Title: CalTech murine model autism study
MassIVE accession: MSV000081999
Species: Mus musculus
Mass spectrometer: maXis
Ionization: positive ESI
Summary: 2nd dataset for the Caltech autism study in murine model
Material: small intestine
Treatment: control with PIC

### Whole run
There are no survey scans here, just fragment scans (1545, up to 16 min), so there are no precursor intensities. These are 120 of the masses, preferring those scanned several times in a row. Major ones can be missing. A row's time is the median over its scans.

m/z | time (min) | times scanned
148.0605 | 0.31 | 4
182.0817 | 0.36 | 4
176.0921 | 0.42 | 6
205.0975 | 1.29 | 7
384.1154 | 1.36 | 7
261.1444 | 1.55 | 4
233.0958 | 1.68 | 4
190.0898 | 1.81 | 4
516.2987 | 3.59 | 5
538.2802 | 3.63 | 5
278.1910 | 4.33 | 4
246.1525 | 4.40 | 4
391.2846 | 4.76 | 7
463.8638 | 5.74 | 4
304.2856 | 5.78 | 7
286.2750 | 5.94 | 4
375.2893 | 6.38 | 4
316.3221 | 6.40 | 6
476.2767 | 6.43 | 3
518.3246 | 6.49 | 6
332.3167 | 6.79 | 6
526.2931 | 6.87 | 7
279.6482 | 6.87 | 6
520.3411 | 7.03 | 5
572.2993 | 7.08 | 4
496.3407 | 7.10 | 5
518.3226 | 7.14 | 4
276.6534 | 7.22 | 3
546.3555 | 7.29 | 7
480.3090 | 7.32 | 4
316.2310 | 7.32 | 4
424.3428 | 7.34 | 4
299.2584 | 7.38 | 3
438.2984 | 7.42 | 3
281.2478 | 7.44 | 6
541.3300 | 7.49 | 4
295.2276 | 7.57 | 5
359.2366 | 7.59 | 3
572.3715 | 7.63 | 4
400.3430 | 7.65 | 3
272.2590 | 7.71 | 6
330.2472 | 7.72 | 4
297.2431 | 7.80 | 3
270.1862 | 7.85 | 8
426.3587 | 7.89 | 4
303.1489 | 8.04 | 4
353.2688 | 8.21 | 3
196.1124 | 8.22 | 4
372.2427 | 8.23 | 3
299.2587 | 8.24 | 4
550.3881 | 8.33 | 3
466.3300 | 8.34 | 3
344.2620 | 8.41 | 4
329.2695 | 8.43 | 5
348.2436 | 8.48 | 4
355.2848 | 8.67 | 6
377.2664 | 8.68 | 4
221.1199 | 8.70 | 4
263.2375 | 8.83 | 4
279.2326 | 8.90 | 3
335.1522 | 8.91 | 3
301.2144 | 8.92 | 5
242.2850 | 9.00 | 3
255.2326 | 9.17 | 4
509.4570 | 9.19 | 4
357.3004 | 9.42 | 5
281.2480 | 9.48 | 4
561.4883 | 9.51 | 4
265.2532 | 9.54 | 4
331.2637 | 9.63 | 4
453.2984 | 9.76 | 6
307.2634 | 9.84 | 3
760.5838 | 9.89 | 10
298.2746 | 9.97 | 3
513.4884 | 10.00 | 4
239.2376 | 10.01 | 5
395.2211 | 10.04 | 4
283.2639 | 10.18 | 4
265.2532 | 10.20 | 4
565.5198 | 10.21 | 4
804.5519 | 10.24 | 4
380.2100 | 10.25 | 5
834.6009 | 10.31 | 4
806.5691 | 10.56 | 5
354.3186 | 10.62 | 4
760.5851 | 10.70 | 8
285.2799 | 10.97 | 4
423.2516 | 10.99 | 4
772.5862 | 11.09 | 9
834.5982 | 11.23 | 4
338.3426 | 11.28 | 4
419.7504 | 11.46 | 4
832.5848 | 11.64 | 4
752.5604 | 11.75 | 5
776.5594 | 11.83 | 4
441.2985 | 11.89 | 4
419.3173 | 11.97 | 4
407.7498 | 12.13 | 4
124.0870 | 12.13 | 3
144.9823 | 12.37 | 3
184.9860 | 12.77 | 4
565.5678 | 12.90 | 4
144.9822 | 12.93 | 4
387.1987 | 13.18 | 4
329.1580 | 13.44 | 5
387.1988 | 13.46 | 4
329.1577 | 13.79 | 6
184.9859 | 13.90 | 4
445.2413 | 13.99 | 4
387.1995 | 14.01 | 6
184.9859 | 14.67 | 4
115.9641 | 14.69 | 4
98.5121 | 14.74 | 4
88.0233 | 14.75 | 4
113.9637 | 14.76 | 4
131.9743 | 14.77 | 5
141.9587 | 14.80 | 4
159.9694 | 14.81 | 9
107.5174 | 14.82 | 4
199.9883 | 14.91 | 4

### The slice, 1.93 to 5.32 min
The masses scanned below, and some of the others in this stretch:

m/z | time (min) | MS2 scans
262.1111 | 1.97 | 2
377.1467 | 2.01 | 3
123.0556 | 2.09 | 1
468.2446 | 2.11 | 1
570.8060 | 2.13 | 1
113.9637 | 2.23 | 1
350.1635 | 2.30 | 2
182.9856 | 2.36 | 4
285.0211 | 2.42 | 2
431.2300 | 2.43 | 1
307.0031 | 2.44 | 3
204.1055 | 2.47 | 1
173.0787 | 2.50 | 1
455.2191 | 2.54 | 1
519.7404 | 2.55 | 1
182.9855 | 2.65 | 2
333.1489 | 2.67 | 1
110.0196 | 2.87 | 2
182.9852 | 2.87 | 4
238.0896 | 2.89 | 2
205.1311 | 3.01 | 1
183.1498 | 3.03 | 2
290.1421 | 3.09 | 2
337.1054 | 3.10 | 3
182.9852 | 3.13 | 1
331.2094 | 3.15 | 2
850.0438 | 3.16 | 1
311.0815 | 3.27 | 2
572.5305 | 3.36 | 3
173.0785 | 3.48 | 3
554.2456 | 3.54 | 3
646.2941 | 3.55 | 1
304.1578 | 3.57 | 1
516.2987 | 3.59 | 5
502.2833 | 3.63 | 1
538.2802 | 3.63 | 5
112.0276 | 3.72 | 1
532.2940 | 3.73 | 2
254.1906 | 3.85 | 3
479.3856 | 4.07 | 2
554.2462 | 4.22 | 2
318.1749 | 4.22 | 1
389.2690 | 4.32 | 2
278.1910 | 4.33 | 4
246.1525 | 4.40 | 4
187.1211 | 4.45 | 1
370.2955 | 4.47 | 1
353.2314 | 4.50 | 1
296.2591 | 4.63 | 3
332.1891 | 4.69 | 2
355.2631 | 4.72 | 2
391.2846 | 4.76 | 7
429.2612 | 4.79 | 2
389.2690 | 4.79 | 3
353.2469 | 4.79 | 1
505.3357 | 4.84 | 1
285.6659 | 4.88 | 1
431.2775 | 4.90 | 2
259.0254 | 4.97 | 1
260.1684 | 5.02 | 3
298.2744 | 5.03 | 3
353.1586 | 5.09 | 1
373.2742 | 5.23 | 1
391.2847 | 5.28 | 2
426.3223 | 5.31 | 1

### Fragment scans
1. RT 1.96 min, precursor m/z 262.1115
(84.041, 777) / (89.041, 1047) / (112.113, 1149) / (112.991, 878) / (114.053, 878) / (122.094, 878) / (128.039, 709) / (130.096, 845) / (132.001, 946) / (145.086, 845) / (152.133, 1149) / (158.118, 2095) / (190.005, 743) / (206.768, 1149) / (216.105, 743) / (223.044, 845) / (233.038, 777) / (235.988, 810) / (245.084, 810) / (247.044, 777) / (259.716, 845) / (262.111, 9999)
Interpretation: Mass differences fit NH3 to 245.084, CH2O2 to 216.105. Low-mass fragments fit 158.118 C8H16NO2+, 145.086 C7H13O3+.

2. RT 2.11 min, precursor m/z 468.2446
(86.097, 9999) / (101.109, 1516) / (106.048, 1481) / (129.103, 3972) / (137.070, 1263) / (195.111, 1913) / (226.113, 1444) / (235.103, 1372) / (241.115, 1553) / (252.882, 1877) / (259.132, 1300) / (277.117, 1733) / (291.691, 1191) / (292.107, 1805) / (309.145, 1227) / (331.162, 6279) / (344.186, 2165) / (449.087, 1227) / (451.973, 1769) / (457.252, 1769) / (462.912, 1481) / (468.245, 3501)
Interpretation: Low-mass fragments fit 129.103 C6H13N2O+, 86.097 C5H12N+. Commonly read as 86.097 (leucine or isoleucine immonium), though other structures fit.

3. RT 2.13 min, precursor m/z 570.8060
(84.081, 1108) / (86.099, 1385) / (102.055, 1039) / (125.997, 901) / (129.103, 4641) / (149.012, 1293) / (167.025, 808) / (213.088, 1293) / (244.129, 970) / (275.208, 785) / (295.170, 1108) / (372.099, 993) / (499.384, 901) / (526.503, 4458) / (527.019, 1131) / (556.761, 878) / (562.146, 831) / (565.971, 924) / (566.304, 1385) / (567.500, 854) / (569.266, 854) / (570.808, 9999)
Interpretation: Low-mass fragments fit 129.103 C6H13N2O+, 102.055 C4H8NO2+, 84.081 C5H10N+. Commonly read as 84.081 (lysine or pipecolate immonium), though other structures fit.

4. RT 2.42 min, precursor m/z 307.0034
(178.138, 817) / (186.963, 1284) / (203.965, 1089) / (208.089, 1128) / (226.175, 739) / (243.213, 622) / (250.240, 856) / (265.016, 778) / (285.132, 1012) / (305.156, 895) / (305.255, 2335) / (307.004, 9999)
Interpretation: The ion is C10H9ClN4NaO2S+. This ion alone may not settle the call.

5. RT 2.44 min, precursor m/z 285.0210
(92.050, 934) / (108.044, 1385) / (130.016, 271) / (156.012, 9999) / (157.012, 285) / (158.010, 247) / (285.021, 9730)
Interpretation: Putatively Sulfachloropyridazine (C10H9ClN4O2S, [M+H]+): Nc1ccc(S(=O)(=O)Nc2ccc(Cl)nn2)cc1 The spectrum does not separate it from Sulfaclozine (Nc1ccc(S(=O)(=O)Nc2cncc(Cl)n2)cc1). Class: Benzene and substituted derivatives.
Peak assignments: 285.021 precursor; 156.012 C6H6NO2S+ (loss of C4H4ClN3); 130.016 C4H5ClN3+ (loss of C6H5NO2S); 108.044 C6H6NO+ (loss of C4H4ClN3OS); 92.050 C6H6N+ (loss of C4H4ClN3O2S)

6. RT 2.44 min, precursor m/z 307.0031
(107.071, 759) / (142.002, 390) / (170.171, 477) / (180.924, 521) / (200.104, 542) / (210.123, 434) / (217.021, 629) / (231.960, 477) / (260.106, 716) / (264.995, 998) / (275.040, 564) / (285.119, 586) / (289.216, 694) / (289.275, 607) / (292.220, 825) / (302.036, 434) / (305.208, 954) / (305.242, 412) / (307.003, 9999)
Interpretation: Comes out with scan 5, and the two masses fit one molecule, C10H9ClN4O2S, as [M+H]+ there and [M+Na]+ here. That would make the ion C10H9ClN4NaO2S+.

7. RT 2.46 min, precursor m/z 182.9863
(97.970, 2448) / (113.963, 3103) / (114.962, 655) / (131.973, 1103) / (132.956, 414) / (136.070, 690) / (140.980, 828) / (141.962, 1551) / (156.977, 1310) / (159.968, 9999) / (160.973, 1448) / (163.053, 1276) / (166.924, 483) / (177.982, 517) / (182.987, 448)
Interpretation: Likely inorganic or metal-containing ion.

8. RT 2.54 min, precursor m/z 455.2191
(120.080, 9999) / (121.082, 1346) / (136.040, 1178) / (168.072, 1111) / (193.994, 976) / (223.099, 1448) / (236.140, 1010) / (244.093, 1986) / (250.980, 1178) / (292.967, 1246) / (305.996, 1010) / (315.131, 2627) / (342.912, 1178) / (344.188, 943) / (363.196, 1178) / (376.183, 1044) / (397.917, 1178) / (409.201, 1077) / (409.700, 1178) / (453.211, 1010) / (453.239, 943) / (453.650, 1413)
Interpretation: Low-mass fragments fit 120.080 C8H10N+. Commonly read as 120.080 (phenylalanine immonium), though other structures fit.

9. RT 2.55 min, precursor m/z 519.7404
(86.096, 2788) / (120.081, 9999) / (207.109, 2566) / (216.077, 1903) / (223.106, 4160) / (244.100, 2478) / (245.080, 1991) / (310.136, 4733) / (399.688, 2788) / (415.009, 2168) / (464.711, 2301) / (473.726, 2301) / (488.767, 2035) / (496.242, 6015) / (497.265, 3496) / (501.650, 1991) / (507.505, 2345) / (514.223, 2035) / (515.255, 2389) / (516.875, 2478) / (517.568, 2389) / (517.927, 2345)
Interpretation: Low-mass fragments fit 120.081 C8H10N+, 86.096 C5H12N+. Commonly read as 120.081 (phenylalanine immonium), 86.096 (leucine or isoleucine immonium), though other structures fit.

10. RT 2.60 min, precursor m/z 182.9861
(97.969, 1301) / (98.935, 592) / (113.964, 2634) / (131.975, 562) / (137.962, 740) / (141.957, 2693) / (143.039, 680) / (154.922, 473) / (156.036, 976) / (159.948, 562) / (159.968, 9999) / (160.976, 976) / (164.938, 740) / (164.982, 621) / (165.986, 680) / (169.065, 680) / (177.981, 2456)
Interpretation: Likely inorganic or metal-containing ion.

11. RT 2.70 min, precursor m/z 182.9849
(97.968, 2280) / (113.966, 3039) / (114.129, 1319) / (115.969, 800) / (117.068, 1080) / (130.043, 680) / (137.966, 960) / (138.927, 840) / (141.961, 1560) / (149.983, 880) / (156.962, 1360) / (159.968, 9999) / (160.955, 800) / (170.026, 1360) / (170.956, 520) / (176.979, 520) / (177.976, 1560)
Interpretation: Likely inorganic or metal-containing ion.

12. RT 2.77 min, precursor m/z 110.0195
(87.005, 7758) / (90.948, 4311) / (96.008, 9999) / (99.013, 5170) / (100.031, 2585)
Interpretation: Likely inorganic or metal-containing ion. A better scan would help confirm this.

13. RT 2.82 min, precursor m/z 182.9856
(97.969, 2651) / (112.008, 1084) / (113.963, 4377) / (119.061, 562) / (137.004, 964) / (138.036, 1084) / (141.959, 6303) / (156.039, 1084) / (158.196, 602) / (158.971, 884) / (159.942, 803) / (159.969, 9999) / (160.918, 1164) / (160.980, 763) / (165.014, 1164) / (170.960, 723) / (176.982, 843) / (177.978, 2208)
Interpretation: Likely inorganic or metal-containing ion.

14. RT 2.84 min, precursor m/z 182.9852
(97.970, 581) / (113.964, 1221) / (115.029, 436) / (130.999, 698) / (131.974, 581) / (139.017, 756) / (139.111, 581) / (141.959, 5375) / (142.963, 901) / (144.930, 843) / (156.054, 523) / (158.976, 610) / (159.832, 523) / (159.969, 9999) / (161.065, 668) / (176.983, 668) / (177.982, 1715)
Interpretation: Likely inorganic or metal-containing ion.

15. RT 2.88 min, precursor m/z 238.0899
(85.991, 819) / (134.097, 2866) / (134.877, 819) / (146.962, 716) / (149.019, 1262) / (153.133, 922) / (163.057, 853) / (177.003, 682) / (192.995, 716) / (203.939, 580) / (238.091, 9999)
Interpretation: Mass differences fit C2H5NO2 to 163.057. Low-mass fragments fit 134.097 C9H12N+.

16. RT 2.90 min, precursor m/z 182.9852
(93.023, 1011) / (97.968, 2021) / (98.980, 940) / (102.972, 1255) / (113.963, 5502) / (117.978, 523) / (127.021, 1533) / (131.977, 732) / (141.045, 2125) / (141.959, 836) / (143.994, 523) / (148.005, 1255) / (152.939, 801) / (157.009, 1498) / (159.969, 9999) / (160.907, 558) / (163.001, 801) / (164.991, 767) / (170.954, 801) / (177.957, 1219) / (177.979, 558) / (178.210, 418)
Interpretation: Likely inorganic or metal-containing ion.

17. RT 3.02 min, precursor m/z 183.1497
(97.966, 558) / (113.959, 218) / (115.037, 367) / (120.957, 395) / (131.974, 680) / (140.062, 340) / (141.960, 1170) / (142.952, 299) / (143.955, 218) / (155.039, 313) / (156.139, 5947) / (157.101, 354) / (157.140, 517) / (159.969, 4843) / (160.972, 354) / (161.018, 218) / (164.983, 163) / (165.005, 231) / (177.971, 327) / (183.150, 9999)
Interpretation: The ion is C10H19N2O+. A better scan would help confirm this.

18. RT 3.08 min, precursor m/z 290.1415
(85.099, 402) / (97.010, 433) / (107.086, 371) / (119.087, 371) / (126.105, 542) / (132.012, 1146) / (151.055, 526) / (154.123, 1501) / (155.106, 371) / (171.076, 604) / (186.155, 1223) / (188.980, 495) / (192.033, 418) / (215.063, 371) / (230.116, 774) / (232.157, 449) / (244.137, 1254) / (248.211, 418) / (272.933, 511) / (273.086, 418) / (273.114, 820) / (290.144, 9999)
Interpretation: Mass differences fit NH3 to 273.114, CH2O2 to 244.137. Low-mass fragments fit 154.123 C9H16NO+, 107.086 C8H11+.

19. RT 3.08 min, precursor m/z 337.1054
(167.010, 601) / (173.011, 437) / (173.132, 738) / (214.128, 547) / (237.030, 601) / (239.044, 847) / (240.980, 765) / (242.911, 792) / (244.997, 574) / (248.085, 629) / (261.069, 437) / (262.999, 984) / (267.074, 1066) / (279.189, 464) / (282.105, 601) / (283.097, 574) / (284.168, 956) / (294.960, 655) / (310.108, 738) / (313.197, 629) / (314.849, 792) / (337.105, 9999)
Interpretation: The ion is C18H18NaO5+. This ion alone may not settle the call.

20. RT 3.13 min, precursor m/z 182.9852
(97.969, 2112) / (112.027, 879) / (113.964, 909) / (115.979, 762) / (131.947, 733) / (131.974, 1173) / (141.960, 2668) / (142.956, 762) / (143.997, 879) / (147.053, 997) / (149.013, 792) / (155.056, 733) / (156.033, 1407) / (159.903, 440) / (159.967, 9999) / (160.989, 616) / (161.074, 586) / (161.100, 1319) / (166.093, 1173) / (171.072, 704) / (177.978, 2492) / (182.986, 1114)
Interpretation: Likely inorganic or metal-containing ion.

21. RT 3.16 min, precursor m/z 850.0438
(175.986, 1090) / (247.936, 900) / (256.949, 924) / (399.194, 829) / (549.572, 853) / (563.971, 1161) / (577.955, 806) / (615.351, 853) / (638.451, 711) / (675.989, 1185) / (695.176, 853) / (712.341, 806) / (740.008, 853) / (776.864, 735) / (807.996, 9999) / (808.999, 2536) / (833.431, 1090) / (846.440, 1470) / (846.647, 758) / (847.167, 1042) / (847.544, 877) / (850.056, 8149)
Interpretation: Mass differences fit C3H6 to 807.996.

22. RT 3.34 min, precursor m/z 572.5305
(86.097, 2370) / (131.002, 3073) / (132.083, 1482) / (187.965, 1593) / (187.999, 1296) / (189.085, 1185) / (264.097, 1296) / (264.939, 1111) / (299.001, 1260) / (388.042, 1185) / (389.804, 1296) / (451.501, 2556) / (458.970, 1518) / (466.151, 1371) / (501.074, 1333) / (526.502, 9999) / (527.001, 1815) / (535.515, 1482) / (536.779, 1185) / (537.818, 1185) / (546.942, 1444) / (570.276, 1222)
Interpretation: Low-mass fragments fit 86.097 C5H12N+. Commonly read as 86.097 (leucine or isoleucine immonium), though other structures fit.

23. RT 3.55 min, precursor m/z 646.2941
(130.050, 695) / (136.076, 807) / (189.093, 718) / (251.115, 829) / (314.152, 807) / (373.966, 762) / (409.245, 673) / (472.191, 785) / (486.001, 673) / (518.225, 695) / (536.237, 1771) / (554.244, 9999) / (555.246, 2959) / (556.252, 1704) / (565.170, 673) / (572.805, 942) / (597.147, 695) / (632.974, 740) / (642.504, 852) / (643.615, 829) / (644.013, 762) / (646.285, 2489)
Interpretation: Low-mass fragments fit 136.076 C8H10NO+, 130.050 C5H8NO3+.

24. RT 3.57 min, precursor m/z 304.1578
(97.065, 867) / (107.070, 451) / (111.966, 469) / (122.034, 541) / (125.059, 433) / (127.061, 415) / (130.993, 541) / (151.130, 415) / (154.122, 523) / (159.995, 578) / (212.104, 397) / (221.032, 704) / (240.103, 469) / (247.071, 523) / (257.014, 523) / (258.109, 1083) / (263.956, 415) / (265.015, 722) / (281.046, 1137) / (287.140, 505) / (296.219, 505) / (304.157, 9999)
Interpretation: Low-mass fragments fit 107.070 C4H11O3+, 97.065 C6H9O+.

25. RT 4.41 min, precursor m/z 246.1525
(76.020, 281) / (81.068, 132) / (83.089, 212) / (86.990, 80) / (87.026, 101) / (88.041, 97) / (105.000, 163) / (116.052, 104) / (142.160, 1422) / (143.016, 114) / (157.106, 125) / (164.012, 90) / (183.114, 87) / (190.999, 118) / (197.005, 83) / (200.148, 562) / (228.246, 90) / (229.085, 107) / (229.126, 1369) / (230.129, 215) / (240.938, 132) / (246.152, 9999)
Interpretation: The ion is C12H24NO2S+. A better scan would help confirm this.
Peak assignments: 246.152 precursor; 229.126 C12H21O2S+ (loss of NH3); 200.148 C11H22NS+ (loss of CH2O2); 157.106 C9H17S+ (loss of C3H7NO2); 142.160 C9H20N+ (loss of C3H4O2S); 116.052 C5H10NS+ (loss of C7H14O2); 105.000 C3H5O2S+ (loss of C9H19N); 87.026 C4H7S+ (loss of C8H17NO2); 86.990 C3H3OS+ (loss of C9H21NO)

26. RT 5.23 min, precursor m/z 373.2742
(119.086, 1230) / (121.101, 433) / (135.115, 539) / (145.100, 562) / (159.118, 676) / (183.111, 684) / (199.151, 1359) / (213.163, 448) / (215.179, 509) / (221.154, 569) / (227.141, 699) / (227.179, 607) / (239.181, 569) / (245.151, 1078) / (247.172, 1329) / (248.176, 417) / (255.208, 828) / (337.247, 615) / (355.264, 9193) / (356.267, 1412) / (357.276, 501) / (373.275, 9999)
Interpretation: The ion is C24H37O3+. Likely class: Steroids and steroid derivatives.
Peak assignments: 373.275 precursor; 355.264 C24H35O2+ (loss of H2O); 227.179 C17H23+ (loss of C7H14O3); 221.154 C14H21O2+ (loss of C10H16O); 215.179 C16H23+ (loss of C8H14O3); 121.101 C9H13+; 119.086 C9H11+

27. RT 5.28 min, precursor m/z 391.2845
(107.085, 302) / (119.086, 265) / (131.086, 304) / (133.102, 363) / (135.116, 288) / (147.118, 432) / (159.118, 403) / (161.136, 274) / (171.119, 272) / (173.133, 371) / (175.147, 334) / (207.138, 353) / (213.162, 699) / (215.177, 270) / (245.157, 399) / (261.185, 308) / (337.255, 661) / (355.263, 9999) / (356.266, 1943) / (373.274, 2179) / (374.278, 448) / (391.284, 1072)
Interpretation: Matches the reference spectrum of cholic acid. Formula C24H40O5, ion [M+H-H2O]+, structure CC(CCC(=O)O)C1CCC2C3C(O)CC4CC(O)CCC4(C)C3CC(O)C12C. The isomer CC(CCC(=O)O)C1CCC2(O)C3C(O)CC4CC(O)CCC4(C)C3CCC12C fits about as well.
Peak assignments: 391.284 precursor; 373.274 C24H37O3+ (loss of H2O); 355.263 C24H35O2+ (loss of 2 H2O); 261.185 C17H25O2+ (loss of C7H14O2); 207.138 C13H19O2+ (loss of C11H20O2); 173.133 C13H17+; 159.118 C12H15+; 147.118 C11H15+; 133.102 C10H13+; 131.086 C10H11+; 119.086 C9H11+; 107.085 C8H11+

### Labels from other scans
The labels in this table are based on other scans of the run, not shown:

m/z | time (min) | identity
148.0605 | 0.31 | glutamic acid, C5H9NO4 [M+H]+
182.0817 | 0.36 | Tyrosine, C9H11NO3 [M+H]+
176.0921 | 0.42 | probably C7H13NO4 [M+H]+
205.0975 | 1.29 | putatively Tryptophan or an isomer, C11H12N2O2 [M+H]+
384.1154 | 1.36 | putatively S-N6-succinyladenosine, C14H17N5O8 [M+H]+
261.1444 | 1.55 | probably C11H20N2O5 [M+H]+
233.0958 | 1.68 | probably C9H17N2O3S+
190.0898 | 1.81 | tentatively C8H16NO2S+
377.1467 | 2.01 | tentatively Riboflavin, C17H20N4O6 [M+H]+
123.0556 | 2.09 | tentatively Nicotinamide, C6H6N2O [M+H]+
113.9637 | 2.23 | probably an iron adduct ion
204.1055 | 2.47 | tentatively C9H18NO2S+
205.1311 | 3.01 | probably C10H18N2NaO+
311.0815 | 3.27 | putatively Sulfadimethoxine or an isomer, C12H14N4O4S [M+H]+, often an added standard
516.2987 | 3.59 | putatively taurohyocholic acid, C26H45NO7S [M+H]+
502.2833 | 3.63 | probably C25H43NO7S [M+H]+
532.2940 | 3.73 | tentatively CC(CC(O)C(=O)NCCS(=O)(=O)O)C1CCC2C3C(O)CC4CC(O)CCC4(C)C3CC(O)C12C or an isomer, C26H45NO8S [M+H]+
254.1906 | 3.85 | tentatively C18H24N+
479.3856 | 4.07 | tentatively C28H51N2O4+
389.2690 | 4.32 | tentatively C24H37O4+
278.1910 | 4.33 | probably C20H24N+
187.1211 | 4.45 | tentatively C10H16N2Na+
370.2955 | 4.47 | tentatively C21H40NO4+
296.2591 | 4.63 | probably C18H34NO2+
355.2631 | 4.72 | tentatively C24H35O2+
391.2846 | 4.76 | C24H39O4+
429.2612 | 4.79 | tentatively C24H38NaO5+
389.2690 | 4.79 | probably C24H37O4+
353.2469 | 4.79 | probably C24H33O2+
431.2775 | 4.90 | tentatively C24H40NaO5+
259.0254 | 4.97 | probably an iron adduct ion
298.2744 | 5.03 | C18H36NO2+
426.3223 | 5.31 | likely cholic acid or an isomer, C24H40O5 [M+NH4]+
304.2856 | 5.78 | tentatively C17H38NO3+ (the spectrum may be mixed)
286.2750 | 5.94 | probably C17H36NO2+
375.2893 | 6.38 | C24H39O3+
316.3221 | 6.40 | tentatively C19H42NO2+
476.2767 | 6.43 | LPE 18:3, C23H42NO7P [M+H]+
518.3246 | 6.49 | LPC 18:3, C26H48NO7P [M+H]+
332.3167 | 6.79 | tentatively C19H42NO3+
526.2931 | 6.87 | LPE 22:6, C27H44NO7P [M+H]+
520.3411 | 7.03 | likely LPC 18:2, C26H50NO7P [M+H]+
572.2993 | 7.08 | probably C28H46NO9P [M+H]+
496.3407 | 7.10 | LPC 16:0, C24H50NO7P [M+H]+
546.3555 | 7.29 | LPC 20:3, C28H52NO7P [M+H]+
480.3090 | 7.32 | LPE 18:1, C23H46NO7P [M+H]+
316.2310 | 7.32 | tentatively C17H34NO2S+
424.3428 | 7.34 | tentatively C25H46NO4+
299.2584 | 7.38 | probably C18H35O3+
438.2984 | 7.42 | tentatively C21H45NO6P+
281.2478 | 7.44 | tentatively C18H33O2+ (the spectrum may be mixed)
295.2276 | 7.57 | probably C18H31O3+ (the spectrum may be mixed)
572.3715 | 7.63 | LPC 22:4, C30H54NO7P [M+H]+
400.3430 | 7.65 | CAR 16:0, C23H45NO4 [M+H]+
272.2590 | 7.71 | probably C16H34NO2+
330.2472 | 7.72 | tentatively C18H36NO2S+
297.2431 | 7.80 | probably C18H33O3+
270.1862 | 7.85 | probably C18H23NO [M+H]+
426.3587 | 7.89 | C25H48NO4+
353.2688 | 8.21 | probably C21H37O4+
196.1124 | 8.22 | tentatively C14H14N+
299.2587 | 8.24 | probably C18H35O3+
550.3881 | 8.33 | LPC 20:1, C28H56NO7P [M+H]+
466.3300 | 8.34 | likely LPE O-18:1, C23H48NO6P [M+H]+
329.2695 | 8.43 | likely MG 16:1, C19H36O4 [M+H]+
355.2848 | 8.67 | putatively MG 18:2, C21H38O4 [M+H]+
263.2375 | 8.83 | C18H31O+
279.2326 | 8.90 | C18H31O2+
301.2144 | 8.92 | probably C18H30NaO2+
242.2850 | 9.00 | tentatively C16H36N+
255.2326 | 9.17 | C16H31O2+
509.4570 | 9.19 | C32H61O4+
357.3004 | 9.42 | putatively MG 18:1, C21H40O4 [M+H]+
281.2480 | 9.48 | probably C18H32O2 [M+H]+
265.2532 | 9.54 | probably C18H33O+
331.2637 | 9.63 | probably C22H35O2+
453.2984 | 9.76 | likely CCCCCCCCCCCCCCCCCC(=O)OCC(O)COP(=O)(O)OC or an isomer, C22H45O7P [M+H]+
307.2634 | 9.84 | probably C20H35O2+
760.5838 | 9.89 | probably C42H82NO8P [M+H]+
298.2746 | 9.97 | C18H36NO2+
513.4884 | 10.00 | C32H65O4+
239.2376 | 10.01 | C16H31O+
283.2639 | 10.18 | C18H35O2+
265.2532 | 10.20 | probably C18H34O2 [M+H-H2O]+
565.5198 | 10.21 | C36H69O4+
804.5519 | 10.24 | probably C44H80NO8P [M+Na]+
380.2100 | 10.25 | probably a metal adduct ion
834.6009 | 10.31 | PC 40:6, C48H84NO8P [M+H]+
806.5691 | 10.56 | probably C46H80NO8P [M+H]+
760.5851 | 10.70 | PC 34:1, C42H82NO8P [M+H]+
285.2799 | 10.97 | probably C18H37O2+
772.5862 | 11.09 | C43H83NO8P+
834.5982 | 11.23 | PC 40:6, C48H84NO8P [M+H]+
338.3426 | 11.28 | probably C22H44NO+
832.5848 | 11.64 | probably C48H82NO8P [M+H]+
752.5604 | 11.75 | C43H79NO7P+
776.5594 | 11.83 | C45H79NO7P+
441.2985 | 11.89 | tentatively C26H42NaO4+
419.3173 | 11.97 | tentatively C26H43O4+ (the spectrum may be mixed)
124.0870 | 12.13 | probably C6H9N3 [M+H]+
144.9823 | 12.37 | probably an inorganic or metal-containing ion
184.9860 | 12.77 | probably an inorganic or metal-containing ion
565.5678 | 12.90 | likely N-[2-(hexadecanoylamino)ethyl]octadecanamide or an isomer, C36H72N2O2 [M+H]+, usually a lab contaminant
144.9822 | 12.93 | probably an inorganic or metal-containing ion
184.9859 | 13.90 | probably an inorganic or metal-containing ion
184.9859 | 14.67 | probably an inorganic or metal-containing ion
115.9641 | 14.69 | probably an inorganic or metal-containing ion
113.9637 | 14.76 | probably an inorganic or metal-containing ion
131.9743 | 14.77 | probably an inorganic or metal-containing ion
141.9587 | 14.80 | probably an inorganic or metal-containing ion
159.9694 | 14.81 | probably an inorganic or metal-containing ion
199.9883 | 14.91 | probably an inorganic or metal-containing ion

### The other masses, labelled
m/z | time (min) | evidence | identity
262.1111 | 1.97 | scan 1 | unknown
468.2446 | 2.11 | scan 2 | unknown
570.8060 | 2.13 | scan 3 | unknown
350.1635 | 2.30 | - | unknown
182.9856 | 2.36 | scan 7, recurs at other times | probably an inorganic or metal-containing ion (perhaps background, or a peak's tail)
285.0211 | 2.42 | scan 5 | putatively Sulfachloropyridazine or an isomer, C10H9ClN4O2S [M+H]+, often an added standard
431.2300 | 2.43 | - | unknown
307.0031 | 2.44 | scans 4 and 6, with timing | probably [M+Na]+ of the molecule that gives 285.0211 (putatively Sulfachloropyridazine or an isomer), often an added standard
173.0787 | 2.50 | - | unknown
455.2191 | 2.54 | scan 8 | unknown
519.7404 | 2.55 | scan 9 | unknown
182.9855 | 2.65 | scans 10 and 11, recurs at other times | probably an inorganic or metal-containing ion (perhaps background, or a peak's tail)
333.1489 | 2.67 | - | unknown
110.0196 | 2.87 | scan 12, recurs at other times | probably an inorganic or metal-containing ion (perhaps background, or a peak's tail)
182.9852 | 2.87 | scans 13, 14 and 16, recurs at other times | probably an inorganic or metal-containing ion (perhaps background, or a peak's tail)
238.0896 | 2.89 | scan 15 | unknown
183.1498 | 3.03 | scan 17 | probably C10H19N2O+
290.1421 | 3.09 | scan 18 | unknown
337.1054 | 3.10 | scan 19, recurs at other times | probably C18H18NaO5+ (perhaps background, or a peak's tail)
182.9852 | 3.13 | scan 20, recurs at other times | probably an inorganic or metal-containing ion (perhaps background, or a peak's tail)
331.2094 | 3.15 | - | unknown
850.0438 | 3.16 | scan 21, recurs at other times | unknown (perhaps background, or a peak's tail)
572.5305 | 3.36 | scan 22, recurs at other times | unknown (perhaps background, or a peak's tail)
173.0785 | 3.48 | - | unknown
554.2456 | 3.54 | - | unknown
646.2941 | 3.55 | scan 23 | unknown
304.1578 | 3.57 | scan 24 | unknown
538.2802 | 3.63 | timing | probably [M+Na]+ of the molecule that gives 516.2987 (putatively taurohyocholic acid)
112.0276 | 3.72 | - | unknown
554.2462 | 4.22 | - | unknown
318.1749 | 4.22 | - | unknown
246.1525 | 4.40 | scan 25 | probably C12H24NO2S+
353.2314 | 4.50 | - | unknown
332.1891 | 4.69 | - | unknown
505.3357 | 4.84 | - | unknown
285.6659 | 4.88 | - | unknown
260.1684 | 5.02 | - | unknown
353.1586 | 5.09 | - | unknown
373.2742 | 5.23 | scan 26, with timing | probably [M+H-2H2O]+ of the molecule that gives 426.3223 (likely cholic acid or an isomer)
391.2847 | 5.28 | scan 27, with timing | probably [M+H-H2O]+ of the molecule that gives 426.3223 (likely cholic acid or an isomer)
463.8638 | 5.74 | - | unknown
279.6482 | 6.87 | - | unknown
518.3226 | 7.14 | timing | probably [M+Na]+ of the molecule that gives 496.3407 (LPC 16:0)
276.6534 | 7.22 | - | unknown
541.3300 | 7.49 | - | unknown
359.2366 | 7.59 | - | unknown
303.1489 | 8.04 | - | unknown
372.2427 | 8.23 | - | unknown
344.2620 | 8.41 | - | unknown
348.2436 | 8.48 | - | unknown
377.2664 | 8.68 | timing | probably [M+Na]+ of the molecule that gives 355.2848 (putatively MG 18:2)
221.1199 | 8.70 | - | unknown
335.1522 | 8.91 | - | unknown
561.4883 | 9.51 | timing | probably [2M+H]+ of the molecule that gives 281.2480 (C18H32O2)
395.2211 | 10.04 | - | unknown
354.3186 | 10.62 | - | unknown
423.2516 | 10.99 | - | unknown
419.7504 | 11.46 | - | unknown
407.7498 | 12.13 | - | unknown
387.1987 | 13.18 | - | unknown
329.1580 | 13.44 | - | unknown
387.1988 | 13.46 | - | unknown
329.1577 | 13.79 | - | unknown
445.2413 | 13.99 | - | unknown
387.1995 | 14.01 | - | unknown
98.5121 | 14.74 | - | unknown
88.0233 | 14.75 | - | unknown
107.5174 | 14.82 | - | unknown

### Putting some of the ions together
- At 2.42 min, 2 masses probably come from one molecule, putatively Sulfachloropyridazine or an isomer (C10H9ClN4O2S), often an added standard: 285.0211 [M+H]+ and 307.0031 [M+Na]+.
- At 3.59 min, 2 masses probably come from one molecule, putatively taurohyocholic acid (C26H45NO7S): 516.2987 [M+H]+ and 538.2802 [M+Na]+.
- At 5.31 min, 3 masses probably come from one molecule, likely cholic acid or an isomer (C24H40O5): 426.3223 [M+NH4]+, 391.2847 [M+H-H2O]+ and 373.2742 [M+H-2H2O]+.
- At 7.10 min, 2 masses probably come from one molecule, LPC 16:0 (C24H50NO7P): 496.3407 [M+H]+ and 518.3226 [M+Na]+.
- At 8.67 min, 2 masses probably come from one molecule, putatively MG 18:2 (C21H38O4): 355.2848 [M+H]+ and 377.2664 [M+Na]+.
- At 9.48 min, 2 masses probably come from one molecule, C18H32O2: 281.2480 [M+H]+ and 561.4883 [2M+H]+.